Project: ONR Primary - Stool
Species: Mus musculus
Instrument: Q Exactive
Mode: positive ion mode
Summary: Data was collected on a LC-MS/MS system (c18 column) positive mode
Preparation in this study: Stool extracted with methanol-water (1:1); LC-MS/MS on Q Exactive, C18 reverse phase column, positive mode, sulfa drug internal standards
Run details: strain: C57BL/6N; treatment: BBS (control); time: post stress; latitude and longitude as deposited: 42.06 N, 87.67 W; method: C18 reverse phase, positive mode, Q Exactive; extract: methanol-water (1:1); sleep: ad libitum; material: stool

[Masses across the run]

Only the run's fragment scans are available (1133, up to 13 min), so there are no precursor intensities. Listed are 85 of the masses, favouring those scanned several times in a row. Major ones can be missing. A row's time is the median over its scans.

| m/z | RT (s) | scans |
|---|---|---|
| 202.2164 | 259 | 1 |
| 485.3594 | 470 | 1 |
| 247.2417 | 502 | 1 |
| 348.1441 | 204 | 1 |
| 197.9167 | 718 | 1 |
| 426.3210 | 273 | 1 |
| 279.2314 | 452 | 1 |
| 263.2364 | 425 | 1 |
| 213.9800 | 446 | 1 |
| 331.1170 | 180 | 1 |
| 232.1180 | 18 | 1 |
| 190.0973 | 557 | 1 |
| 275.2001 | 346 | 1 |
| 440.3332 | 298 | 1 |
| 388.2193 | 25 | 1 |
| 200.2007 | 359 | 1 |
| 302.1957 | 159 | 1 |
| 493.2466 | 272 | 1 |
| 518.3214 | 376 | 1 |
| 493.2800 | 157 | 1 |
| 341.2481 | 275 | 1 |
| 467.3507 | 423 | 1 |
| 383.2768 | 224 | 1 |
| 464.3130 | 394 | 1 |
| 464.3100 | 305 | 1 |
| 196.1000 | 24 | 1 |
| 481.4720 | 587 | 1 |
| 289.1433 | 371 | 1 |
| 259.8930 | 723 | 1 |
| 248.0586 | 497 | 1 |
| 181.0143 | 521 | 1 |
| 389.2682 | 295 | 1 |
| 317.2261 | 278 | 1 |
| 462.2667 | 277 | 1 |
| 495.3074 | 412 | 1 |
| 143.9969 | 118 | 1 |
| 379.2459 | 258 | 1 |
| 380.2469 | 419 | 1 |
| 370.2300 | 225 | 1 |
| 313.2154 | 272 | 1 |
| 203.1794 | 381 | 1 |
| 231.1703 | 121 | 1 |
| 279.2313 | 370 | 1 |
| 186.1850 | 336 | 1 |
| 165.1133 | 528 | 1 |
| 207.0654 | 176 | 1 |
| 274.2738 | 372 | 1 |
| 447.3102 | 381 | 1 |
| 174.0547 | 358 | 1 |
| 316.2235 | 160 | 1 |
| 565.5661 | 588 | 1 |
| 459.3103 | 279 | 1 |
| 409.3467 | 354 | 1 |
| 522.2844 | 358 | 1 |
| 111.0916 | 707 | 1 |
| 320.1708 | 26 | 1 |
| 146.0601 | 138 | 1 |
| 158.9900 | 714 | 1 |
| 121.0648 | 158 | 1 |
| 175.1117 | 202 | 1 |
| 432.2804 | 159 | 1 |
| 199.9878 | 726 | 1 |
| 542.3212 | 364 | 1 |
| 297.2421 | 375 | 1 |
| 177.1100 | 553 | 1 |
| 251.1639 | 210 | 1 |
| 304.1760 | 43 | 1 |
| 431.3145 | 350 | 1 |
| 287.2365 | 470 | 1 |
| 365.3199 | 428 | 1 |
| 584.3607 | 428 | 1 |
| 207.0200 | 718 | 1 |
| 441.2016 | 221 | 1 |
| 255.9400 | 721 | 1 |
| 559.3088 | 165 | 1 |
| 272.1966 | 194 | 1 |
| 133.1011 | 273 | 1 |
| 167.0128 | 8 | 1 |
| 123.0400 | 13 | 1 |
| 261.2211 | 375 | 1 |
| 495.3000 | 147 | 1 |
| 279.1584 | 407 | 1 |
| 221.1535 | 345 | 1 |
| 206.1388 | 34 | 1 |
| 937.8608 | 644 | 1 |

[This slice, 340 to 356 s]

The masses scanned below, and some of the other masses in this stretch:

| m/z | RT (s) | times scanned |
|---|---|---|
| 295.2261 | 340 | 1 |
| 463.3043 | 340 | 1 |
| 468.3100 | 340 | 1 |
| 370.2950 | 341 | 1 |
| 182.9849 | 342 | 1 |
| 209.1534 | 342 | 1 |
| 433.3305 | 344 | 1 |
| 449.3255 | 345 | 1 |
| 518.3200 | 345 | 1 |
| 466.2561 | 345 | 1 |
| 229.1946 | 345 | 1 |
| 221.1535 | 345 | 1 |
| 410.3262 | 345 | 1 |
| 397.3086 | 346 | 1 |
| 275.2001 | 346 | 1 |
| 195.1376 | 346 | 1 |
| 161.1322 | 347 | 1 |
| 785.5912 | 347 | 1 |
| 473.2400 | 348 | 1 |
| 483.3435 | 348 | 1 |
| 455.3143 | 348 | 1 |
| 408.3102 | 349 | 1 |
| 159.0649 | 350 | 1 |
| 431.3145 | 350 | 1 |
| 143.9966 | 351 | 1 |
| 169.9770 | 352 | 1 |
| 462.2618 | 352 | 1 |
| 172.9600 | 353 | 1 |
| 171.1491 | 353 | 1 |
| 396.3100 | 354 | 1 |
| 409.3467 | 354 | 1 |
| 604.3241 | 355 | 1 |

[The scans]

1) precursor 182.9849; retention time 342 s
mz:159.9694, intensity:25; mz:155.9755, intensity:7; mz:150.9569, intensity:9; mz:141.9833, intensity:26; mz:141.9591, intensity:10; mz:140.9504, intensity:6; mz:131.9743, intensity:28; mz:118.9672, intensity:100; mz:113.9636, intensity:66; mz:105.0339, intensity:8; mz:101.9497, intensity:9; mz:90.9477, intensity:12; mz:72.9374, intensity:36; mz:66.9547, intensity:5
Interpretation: Reads as inorganic or metal-containing ion. (p = 0.80)

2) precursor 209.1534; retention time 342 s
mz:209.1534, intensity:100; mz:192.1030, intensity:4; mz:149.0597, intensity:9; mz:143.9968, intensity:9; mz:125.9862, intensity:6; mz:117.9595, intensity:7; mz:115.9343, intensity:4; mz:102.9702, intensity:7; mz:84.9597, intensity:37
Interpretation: Composition C13H21O2+; not identified further. This scan alone may not settle the call.

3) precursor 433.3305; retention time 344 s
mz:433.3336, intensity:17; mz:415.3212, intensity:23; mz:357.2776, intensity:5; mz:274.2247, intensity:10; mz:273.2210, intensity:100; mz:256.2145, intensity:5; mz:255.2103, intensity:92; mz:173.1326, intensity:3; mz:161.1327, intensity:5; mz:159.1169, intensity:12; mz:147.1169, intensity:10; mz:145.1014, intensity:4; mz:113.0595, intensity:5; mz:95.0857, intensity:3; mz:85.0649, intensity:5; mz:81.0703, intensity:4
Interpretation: Tentatively Barbourgenin, CC1C2C(CC3C4CCC5CC(O)CCC5(C)C4CCC32C)OC12CCC(CO)CO2 or a related isomer (C27H44O4, [M+H]+). (p = 0.50).
Peak assignments:
85.0649: C5H9O+
113.0595: C6H9O2+
145.1014: C11H13+
147.1169: C11H15+
159.1169: C12H15+
161.1327: C12H17+
255.2103: C19H27+
273.2210: C19H29O+
357.2776: C24H37O2+ (loss of C3H8O2)
415.3212: C27H43O3+ (loss of H2O)
433.3336: C27H45O4+ (precursor)

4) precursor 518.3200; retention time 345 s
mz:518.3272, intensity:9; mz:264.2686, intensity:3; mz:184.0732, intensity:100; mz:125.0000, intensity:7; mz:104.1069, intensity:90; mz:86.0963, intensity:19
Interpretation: Ion C26H49NO7P+, likely [M+H]+ of C26H48NO7P; structure open. (p = 0.90). Likely class: Glycerophospholipids.
Peak assignments:
86.0963: C5H12N+
104.1069: C5H14NO+
125.0000: C2H6O4P+
184.0732: C5H15NO4P+
518.3272: C26H49NO7P+ (precursor)

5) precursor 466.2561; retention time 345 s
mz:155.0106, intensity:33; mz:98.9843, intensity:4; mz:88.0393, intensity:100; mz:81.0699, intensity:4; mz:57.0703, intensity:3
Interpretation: Ion formula probably C21H41NO8P+. Another ion of the same compound would help confirm this. (p = 0.86).
Peak assignments:
88.0393: C3H6NO2+
155.0106: C3H8O5P+

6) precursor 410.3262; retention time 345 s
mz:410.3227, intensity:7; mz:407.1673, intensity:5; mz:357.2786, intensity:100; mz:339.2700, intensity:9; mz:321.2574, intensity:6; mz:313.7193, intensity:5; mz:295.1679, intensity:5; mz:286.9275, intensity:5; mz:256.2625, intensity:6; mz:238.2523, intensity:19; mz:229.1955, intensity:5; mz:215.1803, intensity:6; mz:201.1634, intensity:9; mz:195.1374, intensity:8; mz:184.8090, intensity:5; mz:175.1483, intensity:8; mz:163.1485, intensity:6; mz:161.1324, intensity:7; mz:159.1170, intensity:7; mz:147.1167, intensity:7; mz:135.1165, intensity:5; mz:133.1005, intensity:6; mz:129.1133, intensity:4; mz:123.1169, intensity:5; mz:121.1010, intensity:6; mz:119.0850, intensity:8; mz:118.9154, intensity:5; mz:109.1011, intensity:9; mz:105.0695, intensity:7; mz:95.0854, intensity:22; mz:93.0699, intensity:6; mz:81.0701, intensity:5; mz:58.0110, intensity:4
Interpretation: Likely Hyodeoxycholic acid, CC(CCC(=O)O)C1CCC2C3CC(O)C4CC(O)CCC4(C)C3CCC12C or a close isomer (C24H40O4, [M+NH4]+). (p = 0.78). Likely class: Steroids and steroid derivatives.
Peak assignments:
81.0701: C6H9+
93.0699: C7H9+
95.0854: C7H11+
105.0695: C8H9+
109.1011: C8H13+
119.0850: C9H11+
121.1010: C9H13+
123.1169: C9H15+
133.1005: C10H13+
135.1165: C10H15+
147.1167: C11H15+
159.1170: C12H15+
161.1324: C12H17+
163.1485: C12H19+
175.1483: C13H19+
195.1374: C12H19O2+
201.1634: C15H21+
215.1803: C16H23+
238.2523: C16H32N+
256.2625: C16H34NO+
321.2574: C24H33+
357.2786: C24H37O2+ (loss of 2 H2O + NH3)
410.3227: C24H44NO4+ (precursor)
Possible structures for C24H40O4 [M+NH4]+ (probability):
Hyodeoxycholic acid, CC(CCC(=O)O)C1CCC2C3CC(O)C4CC(O)CCC4(C)C3CCC12C, p=0.14
11beta,12beta-Dihydroxy-5beta-cholan-24-oic Acid, CC(CCC(=O)O)C1CCC2C3CCC4CCCCC4(C)C3C(O)C(O)C12C, p=0.11
CC(CCC(=O)O)C1CCC2C3CCC4CC(O)CCC4(C)C3C(O)CC12C, p=0.06
1beta,3alpha-Dihydroxy-5beta-cholan-24-oic Acid, CC(CCC(=O)O)C1CCC2C3CCC4CC(O)CC(O)C4(C)C3CCC12C, p=0.04
CC1C(O)C2C3CCC(CCCC(=O)O)C3(C)CCC2C2(C)CCC(O)CC12, p=0.03
other, p=0.62

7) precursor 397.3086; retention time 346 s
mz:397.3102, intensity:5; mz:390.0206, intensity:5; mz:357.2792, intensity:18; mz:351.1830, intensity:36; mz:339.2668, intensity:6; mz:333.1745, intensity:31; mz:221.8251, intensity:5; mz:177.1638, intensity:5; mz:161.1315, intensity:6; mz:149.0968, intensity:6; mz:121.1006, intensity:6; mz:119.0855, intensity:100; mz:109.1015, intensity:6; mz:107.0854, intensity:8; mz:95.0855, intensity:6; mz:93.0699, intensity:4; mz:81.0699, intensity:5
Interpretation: Composition C27H41O2+; not identified further. (p = 0.90). Likely class: Steroids and steroid derivatives. This scan alone may not settle the call.
Peak assignments:
81.0699: C6H9+
93.0699: C7H9+
95.0855: C7H11+
107.0854: C8H11+
109.1015: C8H13+
119.0855: C9H11+
121.1006: C9H13+
149.0968: C10H13O+
161.1315: C12H17+
177.1638: C13H21+
339.2668: C24H35O+ (loss of C3H6O)
357.2792: C24H37O2+ (loss of C3H4)
397.3102: C27H41O2+ (precursor)

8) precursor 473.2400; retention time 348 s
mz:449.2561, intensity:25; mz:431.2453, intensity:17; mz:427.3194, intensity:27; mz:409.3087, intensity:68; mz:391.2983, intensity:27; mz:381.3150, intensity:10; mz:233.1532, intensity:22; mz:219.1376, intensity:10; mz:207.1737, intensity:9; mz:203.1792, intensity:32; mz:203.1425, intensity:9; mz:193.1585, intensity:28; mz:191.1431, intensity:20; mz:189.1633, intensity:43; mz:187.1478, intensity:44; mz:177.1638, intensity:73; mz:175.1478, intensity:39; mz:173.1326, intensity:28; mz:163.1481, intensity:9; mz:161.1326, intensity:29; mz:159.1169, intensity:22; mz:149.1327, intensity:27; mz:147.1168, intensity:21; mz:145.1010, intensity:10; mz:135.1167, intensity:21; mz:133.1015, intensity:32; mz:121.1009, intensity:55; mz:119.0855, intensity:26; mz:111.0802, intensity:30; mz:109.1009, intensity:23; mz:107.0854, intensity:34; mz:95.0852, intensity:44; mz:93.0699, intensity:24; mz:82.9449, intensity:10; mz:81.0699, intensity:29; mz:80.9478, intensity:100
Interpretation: By mass alone: 173.1326 C13H17+, 163.1481 C12H19+, 161.1326 C12H17+, 159.1169 C12H15+, 149.1327 C11H17+, 147.1168 C11H15+, 145.1010 C11H13+, 135.1167 C10H15+, 133.1015 C10H13+, 121.1009 C9H13+, 119.0855 C9H11+, 109.1009 C8H13+, 107.0854 C8H11+, 95.0852 C7H11+, 93.0699 C7H9+, 81.0699 C6H9+. No formula scored well. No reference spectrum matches.

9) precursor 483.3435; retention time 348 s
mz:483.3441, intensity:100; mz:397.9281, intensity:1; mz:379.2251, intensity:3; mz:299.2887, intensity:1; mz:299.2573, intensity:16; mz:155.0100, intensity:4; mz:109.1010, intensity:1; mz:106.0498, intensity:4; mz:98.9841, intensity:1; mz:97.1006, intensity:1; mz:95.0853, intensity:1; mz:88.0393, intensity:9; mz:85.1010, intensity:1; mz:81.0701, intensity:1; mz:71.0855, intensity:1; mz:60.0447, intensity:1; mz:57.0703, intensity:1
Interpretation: Ion formula probably C26H47N2O6+. The call may need more than this one scan. (p = 0.51).
Peak assignments:
57.0703: C4H9+
60.0447: C2H6NO+
71.0855: C5H11+
81.0701: C6H9+
88.0393: C3H6NO2+
95.0853: C7H11+
106.0498: C3H8NO3+
109.1010: C8H13+
299.2573: C18H35O3+
483.3441: C26H47N2O6+ (precursor)
Possible structures for C26H43NO6 [M+NH4]+ (probability):
glycohyocholic acid, CC(CCC(=O)NCC(=O)O)C1CCC2C3C(O)C(O)C4CC(O)CCC4(C)C3CCC12C, p=0.07
CC(CCC(=O)NCC(=O)O)C1CCC2C3(O)CCC4CC(O)CCC4(C)C3CC(O)C12C, p=0.03
glycocholic acid, CC(CCC(=O)NCC(=O)O)C1CCC2C3C(O)CC4CC(O)CCC4(C)C3CC(O)C12C, p=0.03
other, p=0.87

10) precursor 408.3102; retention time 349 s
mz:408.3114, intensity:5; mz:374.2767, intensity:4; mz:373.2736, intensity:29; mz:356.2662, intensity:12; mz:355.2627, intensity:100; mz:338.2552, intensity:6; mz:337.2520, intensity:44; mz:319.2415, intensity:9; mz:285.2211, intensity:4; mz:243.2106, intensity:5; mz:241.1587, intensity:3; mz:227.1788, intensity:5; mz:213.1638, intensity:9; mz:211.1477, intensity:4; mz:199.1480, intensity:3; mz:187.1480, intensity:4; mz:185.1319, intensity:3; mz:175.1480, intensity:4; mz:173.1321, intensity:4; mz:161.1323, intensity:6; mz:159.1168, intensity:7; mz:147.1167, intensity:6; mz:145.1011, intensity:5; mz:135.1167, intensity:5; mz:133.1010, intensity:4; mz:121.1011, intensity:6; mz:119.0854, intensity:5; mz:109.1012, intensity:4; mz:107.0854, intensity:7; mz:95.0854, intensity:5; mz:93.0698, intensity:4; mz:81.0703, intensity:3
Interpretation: Tentatively 7alpha-hydroxy-3-oxo-5beta-cholan-24-oate, CC(CCC(=O)O)C1CCC2C3C(O)CC4CC(=O)CCC4(C)C3CCC12C or a related isomer (C24H38O4, [M+NH4]+). (p = 0.68). Likely class: Steroids and steroid derivatives.
Peak assignments:
95.0854: C7H11+
107.0854: C8H11+
119.0854: C9H11+
121.1011: C9H13+
133.1010: C10H13+
135.1167: C10H15+
145.1011: C11H13+
147.1167: C11H15+
159.1168: C12H15+
161.1323: C12H17+
173.1321: C13H17+
175.1480: C13H19+
213.1638: C16H21+
243.2106: C18H27+
319.2415: C24H31+
337.2520: C24H33O+
355.2627: C24H35O2+ (loss of 2 H2O + NH3)
373.2736: C24H37O3+ (loss of H2O + NH3)
408.3114: C24H42NO4+ (precursor)

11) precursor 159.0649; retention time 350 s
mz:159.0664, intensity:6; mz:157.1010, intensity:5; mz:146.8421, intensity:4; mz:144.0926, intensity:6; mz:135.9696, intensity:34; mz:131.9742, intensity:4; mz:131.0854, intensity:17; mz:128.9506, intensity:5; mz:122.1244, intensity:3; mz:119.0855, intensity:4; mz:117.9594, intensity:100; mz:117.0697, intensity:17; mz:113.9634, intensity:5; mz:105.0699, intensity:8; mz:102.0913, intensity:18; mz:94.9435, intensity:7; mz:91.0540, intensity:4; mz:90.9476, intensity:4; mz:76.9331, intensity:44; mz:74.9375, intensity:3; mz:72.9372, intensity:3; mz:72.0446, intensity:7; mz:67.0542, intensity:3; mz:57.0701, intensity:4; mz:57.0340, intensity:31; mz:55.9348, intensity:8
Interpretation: Reads as inorganic or metal-containing ion. This scan alone may not settle the call. (p = 0.78)

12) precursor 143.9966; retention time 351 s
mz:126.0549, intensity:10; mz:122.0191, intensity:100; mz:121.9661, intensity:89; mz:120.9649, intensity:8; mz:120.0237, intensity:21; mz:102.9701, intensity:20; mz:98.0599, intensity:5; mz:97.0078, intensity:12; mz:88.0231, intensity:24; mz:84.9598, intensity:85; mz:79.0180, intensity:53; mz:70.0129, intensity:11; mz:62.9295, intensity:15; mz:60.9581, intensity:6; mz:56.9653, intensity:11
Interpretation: By mass alone: 79.0180 C5H3O+. No formula scored well. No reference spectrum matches.

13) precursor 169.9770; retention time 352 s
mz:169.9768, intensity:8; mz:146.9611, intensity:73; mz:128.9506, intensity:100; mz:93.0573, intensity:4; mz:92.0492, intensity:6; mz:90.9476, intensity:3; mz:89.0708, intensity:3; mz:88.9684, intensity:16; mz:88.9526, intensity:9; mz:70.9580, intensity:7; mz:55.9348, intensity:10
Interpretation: Reads as inorganic or metal-containing ion. (p = 0.80)

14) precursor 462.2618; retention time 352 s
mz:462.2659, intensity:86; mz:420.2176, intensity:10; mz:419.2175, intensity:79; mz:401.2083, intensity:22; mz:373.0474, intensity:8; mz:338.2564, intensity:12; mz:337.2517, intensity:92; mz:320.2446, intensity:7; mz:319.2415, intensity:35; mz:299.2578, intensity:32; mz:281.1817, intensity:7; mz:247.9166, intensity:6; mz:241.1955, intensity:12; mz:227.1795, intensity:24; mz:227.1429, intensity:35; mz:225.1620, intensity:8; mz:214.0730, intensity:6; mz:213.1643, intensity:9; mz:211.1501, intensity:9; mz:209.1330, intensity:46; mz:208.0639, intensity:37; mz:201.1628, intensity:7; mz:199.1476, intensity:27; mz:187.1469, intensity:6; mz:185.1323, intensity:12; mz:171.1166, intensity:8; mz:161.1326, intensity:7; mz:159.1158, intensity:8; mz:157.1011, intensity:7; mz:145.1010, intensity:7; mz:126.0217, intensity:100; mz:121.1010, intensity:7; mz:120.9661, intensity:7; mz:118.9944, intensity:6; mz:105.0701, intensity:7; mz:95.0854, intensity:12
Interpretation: By mass alone: 171.1166 C13H15+, 161.1326 C12H17+, 157.1011 C12H13+, 145.1010 C11H13+, 121.1010 C9H13+, 105.0701 C8H9+, 95.0854 C7H11+. No formula scored well. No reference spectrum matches.

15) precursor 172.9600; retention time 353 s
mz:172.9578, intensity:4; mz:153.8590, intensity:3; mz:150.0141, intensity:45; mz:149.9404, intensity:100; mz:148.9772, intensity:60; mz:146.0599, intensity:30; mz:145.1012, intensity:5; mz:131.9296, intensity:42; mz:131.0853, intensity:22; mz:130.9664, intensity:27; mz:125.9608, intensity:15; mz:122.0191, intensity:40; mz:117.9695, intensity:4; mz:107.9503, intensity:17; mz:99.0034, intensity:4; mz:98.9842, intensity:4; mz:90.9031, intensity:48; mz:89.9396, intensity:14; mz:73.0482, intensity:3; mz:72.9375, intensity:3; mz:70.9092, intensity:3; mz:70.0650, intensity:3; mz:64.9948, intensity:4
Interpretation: Reads as inorganic or metal-containing ion. (p = 0.80)

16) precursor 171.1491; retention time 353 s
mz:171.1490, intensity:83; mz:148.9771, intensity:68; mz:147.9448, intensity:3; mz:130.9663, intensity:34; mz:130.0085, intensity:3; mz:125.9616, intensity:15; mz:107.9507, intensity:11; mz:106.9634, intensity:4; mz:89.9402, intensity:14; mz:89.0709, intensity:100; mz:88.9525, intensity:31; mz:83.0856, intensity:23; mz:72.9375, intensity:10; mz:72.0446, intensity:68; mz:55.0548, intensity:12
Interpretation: [M+H]+ of C9H18N2O; best candidate, uncertain: 3-Cyclohexyl-1,1-dimethylurea, CN(C)C(=O)NC1CCCCC1. (p = 0.59).
Peak assignments:
55.0548: C4H7+
72.0446: C3H6NO+ (loss of C6H13N)
83.0856: C6H11+ (loss of C3H8N2O)
89.0709: C3H9N2O+ (loss of C6H10)
171.1490: C9H19N2O+ (precursor)
Possible structures for C9H18N2O [M+H]+ (probability):
3-Cyclohexyl-1,1-dimethylurea, CN(C)C(=O)NC1CCCCC1, p=0.59
other, p=0.41

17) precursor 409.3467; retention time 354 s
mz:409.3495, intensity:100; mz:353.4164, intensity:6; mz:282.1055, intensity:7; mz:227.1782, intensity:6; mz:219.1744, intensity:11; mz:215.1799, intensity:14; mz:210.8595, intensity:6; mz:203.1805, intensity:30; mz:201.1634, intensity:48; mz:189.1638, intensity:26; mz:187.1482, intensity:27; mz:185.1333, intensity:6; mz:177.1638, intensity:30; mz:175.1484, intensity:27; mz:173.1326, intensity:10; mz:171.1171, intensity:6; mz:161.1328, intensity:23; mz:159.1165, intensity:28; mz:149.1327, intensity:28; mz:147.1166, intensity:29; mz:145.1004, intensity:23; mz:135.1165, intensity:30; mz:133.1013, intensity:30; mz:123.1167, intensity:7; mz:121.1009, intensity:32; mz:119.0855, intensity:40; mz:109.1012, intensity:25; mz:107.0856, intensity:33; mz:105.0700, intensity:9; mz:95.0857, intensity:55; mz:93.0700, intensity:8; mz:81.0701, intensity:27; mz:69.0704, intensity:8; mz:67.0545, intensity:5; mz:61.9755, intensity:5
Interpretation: Ranked ion formulas (unconfirmed): C29H45O+, score 0.88. Under C29H45O+: fragment formulas: 219.1744 C15H23O+, 215.1799 C16H23+, 201.1634 C15H21+, 189.1638 C14H21+, 187.1482 C14H19+, 185.1333 C14H17+, 177.1638 C13H21+, 175.1484 C13H19+, 173.1326 C13H17+, 171.1171 C13H15+, 161.1328 C12H17+, 159.1165 C12H15+, 149.1327 C11H17+, 147.1166 C11H15+, 145.1004 C11H13+, 135.1165 C10H15+, 133.1013 C10H13+, 123.1167 C9H15+, 121.1009 C9H13+, 119.0855 C9H11+, 109.1012 C8H13+, 107.0856 C8H11+, 105.0700 C8H9+, 95.0857 C7H11+, 93.0700 C7H9+, 81.0701 C6H9+, 69.0704 C5H9+, 67.0545 C5H7+. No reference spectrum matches.

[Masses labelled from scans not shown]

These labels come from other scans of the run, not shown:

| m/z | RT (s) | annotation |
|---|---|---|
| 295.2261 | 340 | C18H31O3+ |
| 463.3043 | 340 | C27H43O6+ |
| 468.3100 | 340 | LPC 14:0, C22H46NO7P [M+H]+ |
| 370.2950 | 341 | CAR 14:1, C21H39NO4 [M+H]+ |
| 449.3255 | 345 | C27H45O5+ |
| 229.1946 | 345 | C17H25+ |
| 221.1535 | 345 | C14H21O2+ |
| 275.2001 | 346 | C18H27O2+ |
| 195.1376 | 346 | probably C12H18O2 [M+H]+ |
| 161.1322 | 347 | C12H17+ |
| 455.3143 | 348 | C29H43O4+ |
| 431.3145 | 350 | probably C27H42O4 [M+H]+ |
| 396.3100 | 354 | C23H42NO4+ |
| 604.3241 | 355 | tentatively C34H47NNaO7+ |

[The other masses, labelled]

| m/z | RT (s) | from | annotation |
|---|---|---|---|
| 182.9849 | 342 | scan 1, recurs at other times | probably an inorganic or metal-containing ion (perhaps background, or a peak's tail) |
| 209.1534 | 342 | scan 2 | probably C13H21O2+ |
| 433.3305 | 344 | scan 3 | tentatively Barbourgenin or an isomer, C27H44O4 [M+H]+ |
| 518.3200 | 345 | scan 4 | probably C26H48NO7P [M+H]+ |
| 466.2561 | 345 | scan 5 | tentatively C21H41NO8P+ |
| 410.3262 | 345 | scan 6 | likely Hyodeoxycholic acid or an isomer, C24H40O4 [M+NH4]+ |
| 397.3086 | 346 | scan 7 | probably C27H41O2+ |
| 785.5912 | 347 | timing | probably [2M+H]+ of the molecule that gives 410.3262 (likely Hyodeoxycholic acid or an isomer) |
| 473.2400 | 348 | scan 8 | not assigned |
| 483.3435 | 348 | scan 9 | tentatively C26H47N2O6+ |
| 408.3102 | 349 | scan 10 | tentatively 7alpha-hydroxy-3-oxo-5beta-cholan-24-oate or an isomer, C24H38O4 [M+NH4]+ |
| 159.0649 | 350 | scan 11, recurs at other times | probably an inorganic or metal-containing ion (perhaps background, or a peak's tail) |
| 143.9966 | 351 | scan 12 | not assigned |
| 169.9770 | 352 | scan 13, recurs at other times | probably an inorganic or metal-containing ion (perhaps background, or a peak's tail) |
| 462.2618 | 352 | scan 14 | not assigned |
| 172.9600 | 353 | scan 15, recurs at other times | probably an inorganic or metal-containing ion (perhaps background, or a peak's tail) |
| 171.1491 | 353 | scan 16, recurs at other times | tentatively 3-Cyclohexyl-1,1-dimethylurea, C9H18N2O [M+H]+ (perhaps background, or a peak's tail) |
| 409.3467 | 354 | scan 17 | not assigned |

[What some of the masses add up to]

- At 345 s, 2 masses probably come from one molecule, likely Hyodeoxycholic acid or an isomer (C24H40O4): 410.3262 [M+NH4]+ and 785.5912 [2M+H]+.